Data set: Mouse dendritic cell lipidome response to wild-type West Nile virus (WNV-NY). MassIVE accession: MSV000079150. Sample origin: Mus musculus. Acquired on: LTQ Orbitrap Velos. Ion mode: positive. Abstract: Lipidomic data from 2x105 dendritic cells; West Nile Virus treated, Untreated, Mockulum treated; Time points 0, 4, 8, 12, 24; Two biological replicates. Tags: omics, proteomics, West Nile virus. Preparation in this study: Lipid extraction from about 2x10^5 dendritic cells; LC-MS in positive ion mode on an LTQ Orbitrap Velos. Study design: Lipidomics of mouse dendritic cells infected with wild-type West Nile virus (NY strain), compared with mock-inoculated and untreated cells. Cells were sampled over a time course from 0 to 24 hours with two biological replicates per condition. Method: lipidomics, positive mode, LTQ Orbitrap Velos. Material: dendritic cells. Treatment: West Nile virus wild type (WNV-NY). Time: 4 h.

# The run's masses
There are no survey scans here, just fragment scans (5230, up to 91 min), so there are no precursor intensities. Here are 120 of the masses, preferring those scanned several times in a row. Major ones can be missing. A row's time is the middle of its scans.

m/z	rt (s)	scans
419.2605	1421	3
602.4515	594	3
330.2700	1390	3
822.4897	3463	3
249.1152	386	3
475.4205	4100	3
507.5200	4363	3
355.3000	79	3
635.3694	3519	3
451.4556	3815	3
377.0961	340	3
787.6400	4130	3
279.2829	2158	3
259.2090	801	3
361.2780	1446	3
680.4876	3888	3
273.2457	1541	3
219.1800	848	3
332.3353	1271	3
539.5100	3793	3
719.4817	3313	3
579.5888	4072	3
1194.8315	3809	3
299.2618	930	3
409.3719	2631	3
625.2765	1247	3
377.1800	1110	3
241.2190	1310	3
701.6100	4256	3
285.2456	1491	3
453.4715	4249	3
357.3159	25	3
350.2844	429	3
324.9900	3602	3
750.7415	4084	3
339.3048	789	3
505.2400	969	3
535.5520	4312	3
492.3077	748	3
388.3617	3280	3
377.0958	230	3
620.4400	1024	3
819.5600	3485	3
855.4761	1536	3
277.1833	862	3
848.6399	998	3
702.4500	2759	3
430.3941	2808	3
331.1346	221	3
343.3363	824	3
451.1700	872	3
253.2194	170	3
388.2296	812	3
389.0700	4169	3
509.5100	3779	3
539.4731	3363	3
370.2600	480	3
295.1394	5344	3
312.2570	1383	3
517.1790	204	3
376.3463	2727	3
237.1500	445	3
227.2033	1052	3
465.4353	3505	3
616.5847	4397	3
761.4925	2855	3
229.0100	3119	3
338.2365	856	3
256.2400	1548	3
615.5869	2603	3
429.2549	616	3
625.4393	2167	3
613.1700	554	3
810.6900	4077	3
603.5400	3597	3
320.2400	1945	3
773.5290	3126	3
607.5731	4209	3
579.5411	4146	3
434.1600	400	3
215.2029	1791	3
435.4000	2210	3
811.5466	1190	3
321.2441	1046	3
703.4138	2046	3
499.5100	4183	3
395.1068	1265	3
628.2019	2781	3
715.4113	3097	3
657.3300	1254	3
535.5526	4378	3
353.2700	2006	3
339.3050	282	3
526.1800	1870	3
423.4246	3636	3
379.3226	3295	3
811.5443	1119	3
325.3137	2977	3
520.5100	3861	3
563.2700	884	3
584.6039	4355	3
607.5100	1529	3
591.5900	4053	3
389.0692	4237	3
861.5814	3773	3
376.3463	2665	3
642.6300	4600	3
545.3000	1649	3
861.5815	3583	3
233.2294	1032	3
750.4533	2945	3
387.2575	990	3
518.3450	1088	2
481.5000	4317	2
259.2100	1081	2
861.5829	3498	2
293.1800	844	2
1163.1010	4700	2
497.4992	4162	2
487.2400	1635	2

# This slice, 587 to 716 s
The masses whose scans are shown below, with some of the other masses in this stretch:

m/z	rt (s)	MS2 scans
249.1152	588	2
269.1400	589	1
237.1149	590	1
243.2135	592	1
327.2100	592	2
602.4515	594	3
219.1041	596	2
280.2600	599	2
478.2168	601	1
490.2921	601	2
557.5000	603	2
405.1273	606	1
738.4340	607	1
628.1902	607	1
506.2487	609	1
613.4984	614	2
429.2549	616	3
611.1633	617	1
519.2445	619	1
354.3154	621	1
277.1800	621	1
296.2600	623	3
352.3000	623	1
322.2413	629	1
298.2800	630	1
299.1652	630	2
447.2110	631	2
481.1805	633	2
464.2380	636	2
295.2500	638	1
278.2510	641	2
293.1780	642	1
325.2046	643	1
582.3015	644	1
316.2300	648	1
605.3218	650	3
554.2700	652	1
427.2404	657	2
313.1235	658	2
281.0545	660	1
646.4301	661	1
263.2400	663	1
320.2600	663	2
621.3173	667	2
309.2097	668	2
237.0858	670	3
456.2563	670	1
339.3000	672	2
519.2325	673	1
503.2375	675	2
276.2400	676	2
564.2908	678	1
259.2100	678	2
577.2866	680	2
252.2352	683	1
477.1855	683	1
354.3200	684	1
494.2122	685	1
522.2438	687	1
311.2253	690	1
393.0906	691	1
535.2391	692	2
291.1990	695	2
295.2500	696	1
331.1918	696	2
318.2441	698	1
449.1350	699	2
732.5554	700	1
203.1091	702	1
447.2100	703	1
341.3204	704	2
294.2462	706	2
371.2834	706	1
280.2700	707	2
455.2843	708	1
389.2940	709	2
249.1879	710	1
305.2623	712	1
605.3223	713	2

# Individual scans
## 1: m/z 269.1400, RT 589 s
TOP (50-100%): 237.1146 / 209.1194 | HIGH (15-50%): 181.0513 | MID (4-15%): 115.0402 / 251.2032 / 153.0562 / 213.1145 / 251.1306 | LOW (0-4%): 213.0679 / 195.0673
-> C14H21O5+; most likely C14H20O5 as [M+H]+. No structure assigned. Estimated probability 0.96.
Peak assignments: 115.0402 C5H7O3+; 153.0562 C8H9O3+; 181.0513 C9H9O4+ (loss of C5H12O); 209.1194 C12H17O3+ (loss of C2H4O2); 213.1145 C11H17O4+ (loss of C3H4O); 237.1146 C13H17O4+ (loss of CH4O); 251.1306 C14H19O4+ (loss of H2O)
Possible structures for C14H20O5 [M+H]+ (probability): methyl 5-(4,4-dimethyl-2,6-dioxocyclohexyl)-5-oxopentanoate, COC(=O)CCCC(=O)C1C(=O)CC(C)(C)CC1=O 15%; COC(=O)CC1CCOC(=O)C12CC(C)(C)CC2=O 12%; COC(=O)CCC(O)=C1C(=O)CC(C)(C)C(C)C1=O (in silico) 4%; not listed 69%

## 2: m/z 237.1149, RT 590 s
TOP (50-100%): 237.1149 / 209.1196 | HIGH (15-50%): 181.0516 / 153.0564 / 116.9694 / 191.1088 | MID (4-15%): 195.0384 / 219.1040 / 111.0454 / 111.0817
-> Ion formula C13H17O4+; adduct and structure open. Estimated probability 1.00.
Peak assignments: 111.0454 C6H7O2+; 111.0817 C7H11O+; 153.0564 C8H9O3+ (loss of C5H8O); 181.0516 C9H9O4+ (loss of C4H8); 191.1088 C12H15O2+ (loss of CH2O2); 209.1196 C12H17O3+ (loss of CO); 219.1040 C13H15O3+ (loss of H2O); 237.1149 C13H17O4+ precursor

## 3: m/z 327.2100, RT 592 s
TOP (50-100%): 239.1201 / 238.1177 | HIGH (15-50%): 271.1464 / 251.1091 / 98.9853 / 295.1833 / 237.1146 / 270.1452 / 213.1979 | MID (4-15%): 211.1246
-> Precursor loses CH4O to 295.1833, C4H8 to 271.1464. No confident formula. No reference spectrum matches.

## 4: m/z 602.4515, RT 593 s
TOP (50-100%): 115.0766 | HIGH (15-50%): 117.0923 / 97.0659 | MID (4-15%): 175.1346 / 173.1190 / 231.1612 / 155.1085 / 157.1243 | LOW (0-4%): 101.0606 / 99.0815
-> C29H64NO11+; most likely C29H60O11 as [M+NH4]+. No structure assigned. Estimated probability 0.71.
Peak assignments: 97.0659 C6H9O+; 115.0766 C6H11O2+; 117.0923 C6H13O2+; 155.1085 C9H15O2+; 157.1243 C9H17O2+; 173.1190 C9H17O3+; 175.1346 C9H19O3+; 231.1612 C12H23O4+
Possible structures for C29H60O11 [M+NH4]+ (probability): CC(O)COC(C)COC(C)COC(C)COC(C)COC(C)COC(C)COC(C)COC(C)COCCO (in silico) 6%; CC(CO)OCC(C)OCC(C)OCC(C)OCC(C)OCC(C)OCC(C)OCC(C)OCC(C)OCCO (in silico) 5%; CCOCC(O)COC(C)COC(C)COC(C)COC(C)COC(C)COC(C)COC(C)COC(C)CO 4%; CC(O)COC(C)COC(C)COC(C)COC(C)COC(C)COC(C)COC(C)COC(C)COC(C)O (in silico) 3%; not listed 82%

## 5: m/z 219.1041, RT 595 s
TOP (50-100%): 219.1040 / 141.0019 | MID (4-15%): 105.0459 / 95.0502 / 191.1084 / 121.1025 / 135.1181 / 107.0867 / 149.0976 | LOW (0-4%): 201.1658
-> Best ion formula, uncertain: C13H15O3+. This ion alone may not settle the call.

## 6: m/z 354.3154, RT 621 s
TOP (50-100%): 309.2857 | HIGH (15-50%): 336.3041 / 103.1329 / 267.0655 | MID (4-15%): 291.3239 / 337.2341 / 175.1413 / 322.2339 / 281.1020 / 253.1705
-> Precursor loses H2O to 336.3041. Formula candidates: C20H40N3O2+, score 0.31. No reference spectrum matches.

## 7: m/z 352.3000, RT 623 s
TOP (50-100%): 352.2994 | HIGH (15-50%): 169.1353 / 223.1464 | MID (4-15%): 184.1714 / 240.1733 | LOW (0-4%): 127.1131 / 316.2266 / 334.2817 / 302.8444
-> Formula candidates: C20H38N3O2+, score 0.32. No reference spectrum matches.

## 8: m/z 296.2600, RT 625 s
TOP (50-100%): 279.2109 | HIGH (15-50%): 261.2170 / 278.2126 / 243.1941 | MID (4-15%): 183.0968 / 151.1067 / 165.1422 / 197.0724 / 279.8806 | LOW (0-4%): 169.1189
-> Ion formula C18H34NO2+; adduct and structure open. A better scan would help confirm this. Much of the strong signal is not assigned to this ion.

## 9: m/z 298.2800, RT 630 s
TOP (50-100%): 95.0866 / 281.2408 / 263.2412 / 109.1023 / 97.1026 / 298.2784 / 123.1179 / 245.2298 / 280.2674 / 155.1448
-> Precursor loses H2O + NH3 to 263.2412. Fragments with one fitting formula: 97.1026 C7H13+. No confident formula. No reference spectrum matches.

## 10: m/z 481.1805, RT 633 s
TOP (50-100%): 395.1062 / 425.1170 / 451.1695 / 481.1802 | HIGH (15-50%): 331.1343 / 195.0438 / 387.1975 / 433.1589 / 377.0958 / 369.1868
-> Precursor loses CH2O to 451.1695, C4H8 to 425.1170. No confident formula. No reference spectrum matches.

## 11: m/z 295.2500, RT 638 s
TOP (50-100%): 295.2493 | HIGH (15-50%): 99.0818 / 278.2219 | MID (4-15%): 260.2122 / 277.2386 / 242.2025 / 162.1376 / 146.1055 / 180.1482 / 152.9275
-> Precursor loses NH3 to 278.2219, H2O to 277.2386, H2O + NH3 to 260.2122. No confident formula. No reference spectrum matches.

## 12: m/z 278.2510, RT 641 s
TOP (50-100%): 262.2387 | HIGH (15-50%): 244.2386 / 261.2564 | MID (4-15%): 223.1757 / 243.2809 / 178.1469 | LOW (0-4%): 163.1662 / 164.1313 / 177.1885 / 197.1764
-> Best ion formula, uncertain: C18H32NO+. A better scan would help confirm this. Much of the strong signal is not assigned to this ion.

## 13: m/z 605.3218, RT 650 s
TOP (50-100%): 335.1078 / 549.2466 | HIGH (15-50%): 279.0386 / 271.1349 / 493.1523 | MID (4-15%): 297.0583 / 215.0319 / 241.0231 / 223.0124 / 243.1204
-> Ion formula C33H51O6P2+; adduct and structure open. A better scan would help confirm this. Much of the strong signal is not assigned to this ion.

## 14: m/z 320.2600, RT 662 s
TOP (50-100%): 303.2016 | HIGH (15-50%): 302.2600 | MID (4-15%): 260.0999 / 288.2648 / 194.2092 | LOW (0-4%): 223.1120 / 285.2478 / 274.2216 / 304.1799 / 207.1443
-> Best ion formula, uncertain: C20H34NO2+. Much of the strong signal is not assigned to this ion.

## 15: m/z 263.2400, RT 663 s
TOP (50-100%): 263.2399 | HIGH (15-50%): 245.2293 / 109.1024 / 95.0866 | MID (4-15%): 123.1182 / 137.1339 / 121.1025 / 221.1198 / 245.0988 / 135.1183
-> Ion formula C18H31O+; adduct and structure open. Estimated probability 1.00.
Peak assignments: 95.0866 C7H11+; 109.1024 C8H13+; 121.1025 C9H13+; 123.1182 C9H15+; 135.1183 C10H15+; 137.1339 C10H17+; 245.2293 C18H29+ (loss of H2O); 263.2399 C18H31O+ precursor

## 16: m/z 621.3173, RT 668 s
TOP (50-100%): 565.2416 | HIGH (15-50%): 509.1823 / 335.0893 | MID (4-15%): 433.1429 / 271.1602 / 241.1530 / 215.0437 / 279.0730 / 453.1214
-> Ion formula C33H51O7P2+; adduct and structure open. A better scan would help confirm this.

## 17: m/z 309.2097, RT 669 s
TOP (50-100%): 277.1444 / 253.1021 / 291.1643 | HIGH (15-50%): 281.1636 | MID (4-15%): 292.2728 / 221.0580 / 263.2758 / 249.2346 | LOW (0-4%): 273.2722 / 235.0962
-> Ion formula C18H29O4+; adduct and structure open. A better scan would help confirm this. Much of the strong signal is not assigned to this ion.

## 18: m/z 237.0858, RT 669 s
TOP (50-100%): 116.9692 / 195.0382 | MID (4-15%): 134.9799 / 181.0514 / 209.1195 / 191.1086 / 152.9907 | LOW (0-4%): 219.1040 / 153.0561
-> Reads as calcium adduct ion (CaC8H21O3S+). Estimated probability 0.93.

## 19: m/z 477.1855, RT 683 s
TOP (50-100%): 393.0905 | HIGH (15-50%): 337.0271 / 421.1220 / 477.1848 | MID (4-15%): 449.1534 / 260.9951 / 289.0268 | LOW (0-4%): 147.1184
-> Precursor loses C2H4 to 449.1534, C4H8 to 421.1220. Formula candidates: C18H29N4O11+, score 0.12. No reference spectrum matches.

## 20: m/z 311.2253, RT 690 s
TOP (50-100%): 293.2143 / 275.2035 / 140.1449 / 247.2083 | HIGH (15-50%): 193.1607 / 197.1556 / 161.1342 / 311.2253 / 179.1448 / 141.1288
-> C18H31O4+; most likely C18H30O4 as [M+H]+. No structure assigned. Estimated probability 0.79.
Peak assignments: 141.1288 C9H17O+; 161.1342 C12H17+; 179.1448 C12H19O+; 193.1607 C13H21O+; 197.1556 C12H21O2+; 247.2083 C17H27O+ (loss of CH2O2 + H2O); 275.2035 C18H27O2+ (loss of 2 H2O); 293.2143 C18H29O3+ (loss of H2O); 311.2253 C18H31O4+ precursor

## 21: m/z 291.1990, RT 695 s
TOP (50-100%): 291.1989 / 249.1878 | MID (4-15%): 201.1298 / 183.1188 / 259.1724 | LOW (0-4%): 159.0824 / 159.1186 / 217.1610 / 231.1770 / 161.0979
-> Ion formula C18H27O3+; adduct and structure open. Estimated probability 1.00.
Peak assignments: 201.1298 C14H17O+ (loss of C4H10O2); 249.1878 C16H25O2+ (loss of C2H2O); 259.1724 C17H23O2+ (loss of CH4O); 291.1989 C18H27O3+ precursor

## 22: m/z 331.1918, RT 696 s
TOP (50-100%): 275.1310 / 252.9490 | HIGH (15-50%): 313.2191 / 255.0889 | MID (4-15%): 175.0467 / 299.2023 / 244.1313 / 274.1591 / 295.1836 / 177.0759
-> Best ion formula, uncertain: C18H28NaO4+. This ion alone may not settle the call.

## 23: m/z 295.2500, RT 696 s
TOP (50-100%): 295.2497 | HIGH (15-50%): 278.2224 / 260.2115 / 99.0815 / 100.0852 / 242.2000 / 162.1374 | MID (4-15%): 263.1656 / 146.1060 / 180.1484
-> Precursor loses NH3 to 278.2224, H2O + NH3 to 260.2115. No confident formula. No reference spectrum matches.

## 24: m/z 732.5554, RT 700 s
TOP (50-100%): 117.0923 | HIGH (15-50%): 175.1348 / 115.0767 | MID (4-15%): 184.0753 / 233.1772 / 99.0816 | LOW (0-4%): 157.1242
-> [M+NH4]+ of C36H74O13, probably PPG (12), CC(O)COC(C)COC(C)COC(C)COC(C)COC(C)COC(C)COC(C)COC(C)COC(C)COC(C)COC(C)CO. Estimated probability 0.88.
Peak assignments: 99.0816 C6H11O+; 115.0767 C6H11O2+; 117.0923 C6H13O2+; 175.1348 C9H19O3+; 233.1772 C12H25O4+
Possible structures for C36H74O13 [M+NH4]+ (probability): PPG (12), CC(O)COC(C)COC(C)COC(C)COC(C)COC(C)COC(C)COC(C)COC(C)COC(C)COC(C)COC(C)CO 88%; not listed 12%

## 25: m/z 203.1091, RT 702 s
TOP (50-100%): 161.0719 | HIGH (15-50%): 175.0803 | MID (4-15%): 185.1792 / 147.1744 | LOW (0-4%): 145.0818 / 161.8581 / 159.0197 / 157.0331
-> Best ion formula, uncertain: C13H15O2+. A better scan would help confirm this. Much of the strong signal is not assigned to this ion.

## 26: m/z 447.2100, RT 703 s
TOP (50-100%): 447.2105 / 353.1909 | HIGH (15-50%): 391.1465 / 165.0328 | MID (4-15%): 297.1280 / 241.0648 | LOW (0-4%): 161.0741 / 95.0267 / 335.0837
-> Precursor loses C4H8 to 391.1465. Formula candidates: C22H31N4O4S+, score 0.12. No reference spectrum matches.

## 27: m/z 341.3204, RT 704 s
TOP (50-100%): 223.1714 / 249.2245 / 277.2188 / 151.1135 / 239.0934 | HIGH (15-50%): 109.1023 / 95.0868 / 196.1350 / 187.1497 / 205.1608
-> No confident formula. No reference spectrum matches.

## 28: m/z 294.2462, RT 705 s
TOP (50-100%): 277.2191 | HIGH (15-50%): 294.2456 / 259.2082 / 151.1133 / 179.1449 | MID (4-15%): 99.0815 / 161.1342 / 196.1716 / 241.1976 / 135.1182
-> Best ion formula, uncertain: C18H32NO2+. Estimated probability 0.80.
Peak assignments: 99.0815 C6H11O+; 135.1182 C10H15+; 151.1133 C10H15O+; 161.1342 C12H17+; 179.1449 C12H19O+; 196.1716 C12H22NO+ (loss of C6H10O); 241.1976 C18H25+ (loss of 2 H2O + NH3); 259.2082 C18H27O+ (loss of H2O + NH3); 277.2191 C18H29O2+ (loss of NH3); 294.2456 C18H32NO2+ precursor

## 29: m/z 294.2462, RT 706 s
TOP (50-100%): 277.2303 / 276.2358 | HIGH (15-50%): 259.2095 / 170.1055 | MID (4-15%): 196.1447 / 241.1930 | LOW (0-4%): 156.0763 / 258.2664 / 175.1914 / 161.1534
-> Best ion formula, uncertain: C18H32NO2+. A better scan would help confirm this.

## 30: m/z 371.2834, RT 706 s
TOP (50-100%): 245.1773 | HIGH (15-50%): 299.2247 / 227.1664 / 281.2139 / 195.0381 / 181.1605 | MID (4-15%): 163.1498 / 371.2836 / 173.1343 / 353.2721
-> Formula candidates: C21H39O5+, score 0.76. The first would be C21H38O5 as [M+H]+. Under C21H39O5+: assigned product ions: 353.2721 C21H37O4+, 299.2247 C17H31O4+, 281.2139 C17H29O3+, 245.1773 C13H25O4+, 227.1664 C13H23O3+, 181.1605 C12H21O+, 173.1343 C13H17+, 163.1498 C12H19+. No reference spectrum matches.

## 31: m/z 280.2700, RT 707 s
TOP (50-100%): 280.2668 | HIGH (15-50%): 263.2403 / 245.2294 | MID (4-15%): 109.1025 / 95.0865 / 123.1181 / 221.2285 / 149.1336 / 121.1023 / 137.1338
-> No confident formula. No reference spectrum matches.

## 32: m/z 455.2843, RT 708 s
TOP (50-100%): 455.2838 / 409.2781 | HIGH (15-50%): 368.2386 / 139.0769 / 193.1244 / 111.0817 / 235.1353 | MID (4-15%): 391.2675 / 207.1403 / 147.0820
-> Best ion formula, uncertain: C28H39O5+. Estimated probability 0.87.
Peak assignments: 111.0817 C7H11O+; 139.0769 C8H11O2+; 147.0820 C10H11O+; 193.1244 C12H17O2+; 207.1403 C13H19O2+; 235.1353 C14H19O3+; 391.2675 C27H35O2+ (loss of CH2O2 + H2O); 409.2781 C27H37O3+ (loss of CH2O2); 455.2838 C28H39O5+ precursor

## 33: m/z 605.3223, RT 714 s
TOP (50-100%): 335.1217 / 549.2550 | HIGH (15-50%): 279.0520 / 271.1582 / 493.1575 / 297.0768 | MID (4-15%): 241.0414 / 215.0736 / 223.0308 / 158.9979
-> [M+H]+ of C33H50O6P2, probably Bis (2,4-di-tert-butylphenyl) pentaerythritol diphosphite, CC(C)(C)c1ccc(OP2OCC3(CO2)COP(Oc2ccc(C(C)(C)C)cc2C(C)(C)C)OC3)c(C(C)(C)C)c1. Estimated probability 0.73. Likely class: Benzene and substituted derivatives. A better scan would help confirm this.
Peak assignments: 158.9979 C2H9O4P2+; 215.0736 C13H11O3+; 335.1217 C14H25O5P2+; 549.2550 C29H43O6P2+ (loss of C4H8)
Possible structures for C33H50O6P2 [M+H]+ (probability): Bis (2,4-di-tert-butylphenyl) pentaerythritol diphosphite, CC(C)(C)c1ccc(OP2OCC3(CO2)COP(Oc2ccc(C(C)(C)C)cc2C(C)(C)C)OC3)c(C(C)(C)C)c1 73%; not listed 27%

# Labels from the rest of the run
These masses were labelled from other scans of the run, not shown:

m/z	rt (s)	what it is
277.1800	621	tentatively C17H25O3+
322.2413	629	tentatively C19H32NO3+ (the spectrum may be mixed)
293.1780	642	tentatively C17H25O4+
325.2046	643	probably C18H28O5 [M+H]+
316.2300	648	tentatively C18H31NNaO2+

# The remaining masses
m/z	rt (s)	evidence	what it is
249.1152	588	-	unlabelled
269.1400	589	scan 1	probably C14H20O5 [M+H]+
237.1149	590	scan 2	C13H17O4+
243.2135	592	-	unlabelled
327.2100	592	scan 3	unlabelled
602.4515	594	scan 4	probably C29H60O11 [M+NH4]+
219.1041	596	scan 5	tentatively C13H15O3+
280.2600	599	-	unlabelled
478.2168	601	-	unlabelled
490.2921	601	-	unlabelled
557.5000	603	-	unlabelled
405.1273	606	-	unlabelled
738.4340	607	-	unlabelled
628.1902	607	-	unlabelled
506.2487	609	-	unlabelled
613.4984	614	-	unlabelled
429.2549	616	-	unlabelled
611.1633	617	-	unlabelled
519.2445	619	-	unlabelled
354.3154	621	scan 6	unlabelled
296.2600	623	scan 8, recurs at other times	probably C18H34NO2+ (the spectrum may be mixed) (perhaps background, or a peak's tail)
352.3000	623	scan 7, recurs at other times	unlabelled (perhaps background, or a peak's tail)
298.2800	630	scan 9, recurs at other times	unlabelled (perhaps background, or a peak's tail)
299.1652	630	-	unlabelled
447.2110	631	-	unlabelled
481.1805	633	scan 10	unlabelled
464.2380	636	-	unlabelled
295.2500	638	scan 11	unlabelled
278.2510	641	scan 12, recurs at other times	tentatively C18H32NO+ (the spectrum may be mixed) (perhaps background, or a peak's tail)
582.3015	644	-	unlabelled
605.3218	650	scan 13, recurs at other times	probably C33H51O6P2+ (the spectrum may be mixed) (perhaps background, or a peak's tail)
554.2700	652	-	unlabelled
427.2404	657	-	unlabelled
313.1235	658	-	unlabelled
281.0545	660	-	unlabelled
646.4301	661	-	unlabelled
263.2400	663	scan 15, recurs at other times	C18H31O+ (perhaps background, or a peak's tail)
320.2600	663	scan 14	tentatively C20H34NO2+ (the spectrum may be mixed)
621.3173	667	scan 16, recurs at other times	probably C33H51O7P2+ (perhaps background, or a peak's tail)
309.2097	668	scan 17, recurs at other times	probably C18H29O4+ (the spectrum may be mixed) (perhaps background, or a peak's tail)
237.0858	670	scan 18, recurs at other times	probably a calcium adduct ion (perhaps background, or a peak's tail)
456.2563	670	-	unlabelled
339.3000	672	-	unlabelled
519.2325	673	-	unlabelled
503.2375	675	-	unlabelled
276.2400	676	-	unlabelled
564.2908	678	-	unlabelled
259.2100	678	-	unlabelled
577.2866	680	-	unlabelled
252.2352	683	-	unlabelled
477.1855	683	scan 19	unlabelled
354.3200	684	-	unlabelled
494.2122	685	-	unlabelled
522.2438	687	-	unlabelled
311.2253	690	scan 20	probably C18H30O4 [M+H]+
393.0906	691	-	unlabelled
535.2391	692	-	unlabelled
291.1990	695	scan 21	C18H27O3+
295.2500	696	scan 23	unlabelled
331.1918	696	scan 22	tentatively C18H28NaO4+
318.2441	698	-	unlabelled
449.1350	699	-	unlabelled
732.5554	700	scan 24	likely PPG (12), C36H74O13 [M+NH4]+, usually a lab contaminant
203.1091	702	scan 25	tentatively C13H15O2+ (the spectrum may be mixed)
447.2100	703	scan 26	unlabelled
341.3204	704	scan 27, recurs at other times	unlabelled (perhaps background, or a peak's tail)
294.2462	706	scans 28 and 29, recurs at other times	tentatively C18H32NO2+ (perhaps background, or a peak's tail)
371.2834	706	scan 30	unlabelled
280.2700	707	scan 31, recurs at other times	unlabelled (perhaps background, or a peak's tail)
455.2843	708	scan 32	tentatively C28H39O5+
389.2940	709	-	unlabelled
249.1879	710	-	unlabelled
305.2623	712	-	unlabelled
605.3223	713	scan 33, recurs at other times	likely Bis (2,4-di-tert-butylphenyl) pentaerythritol diphosphite, C33H50O6P2 [M+H]+, usually a lab contaminant (perhaps background, or a peak's tail)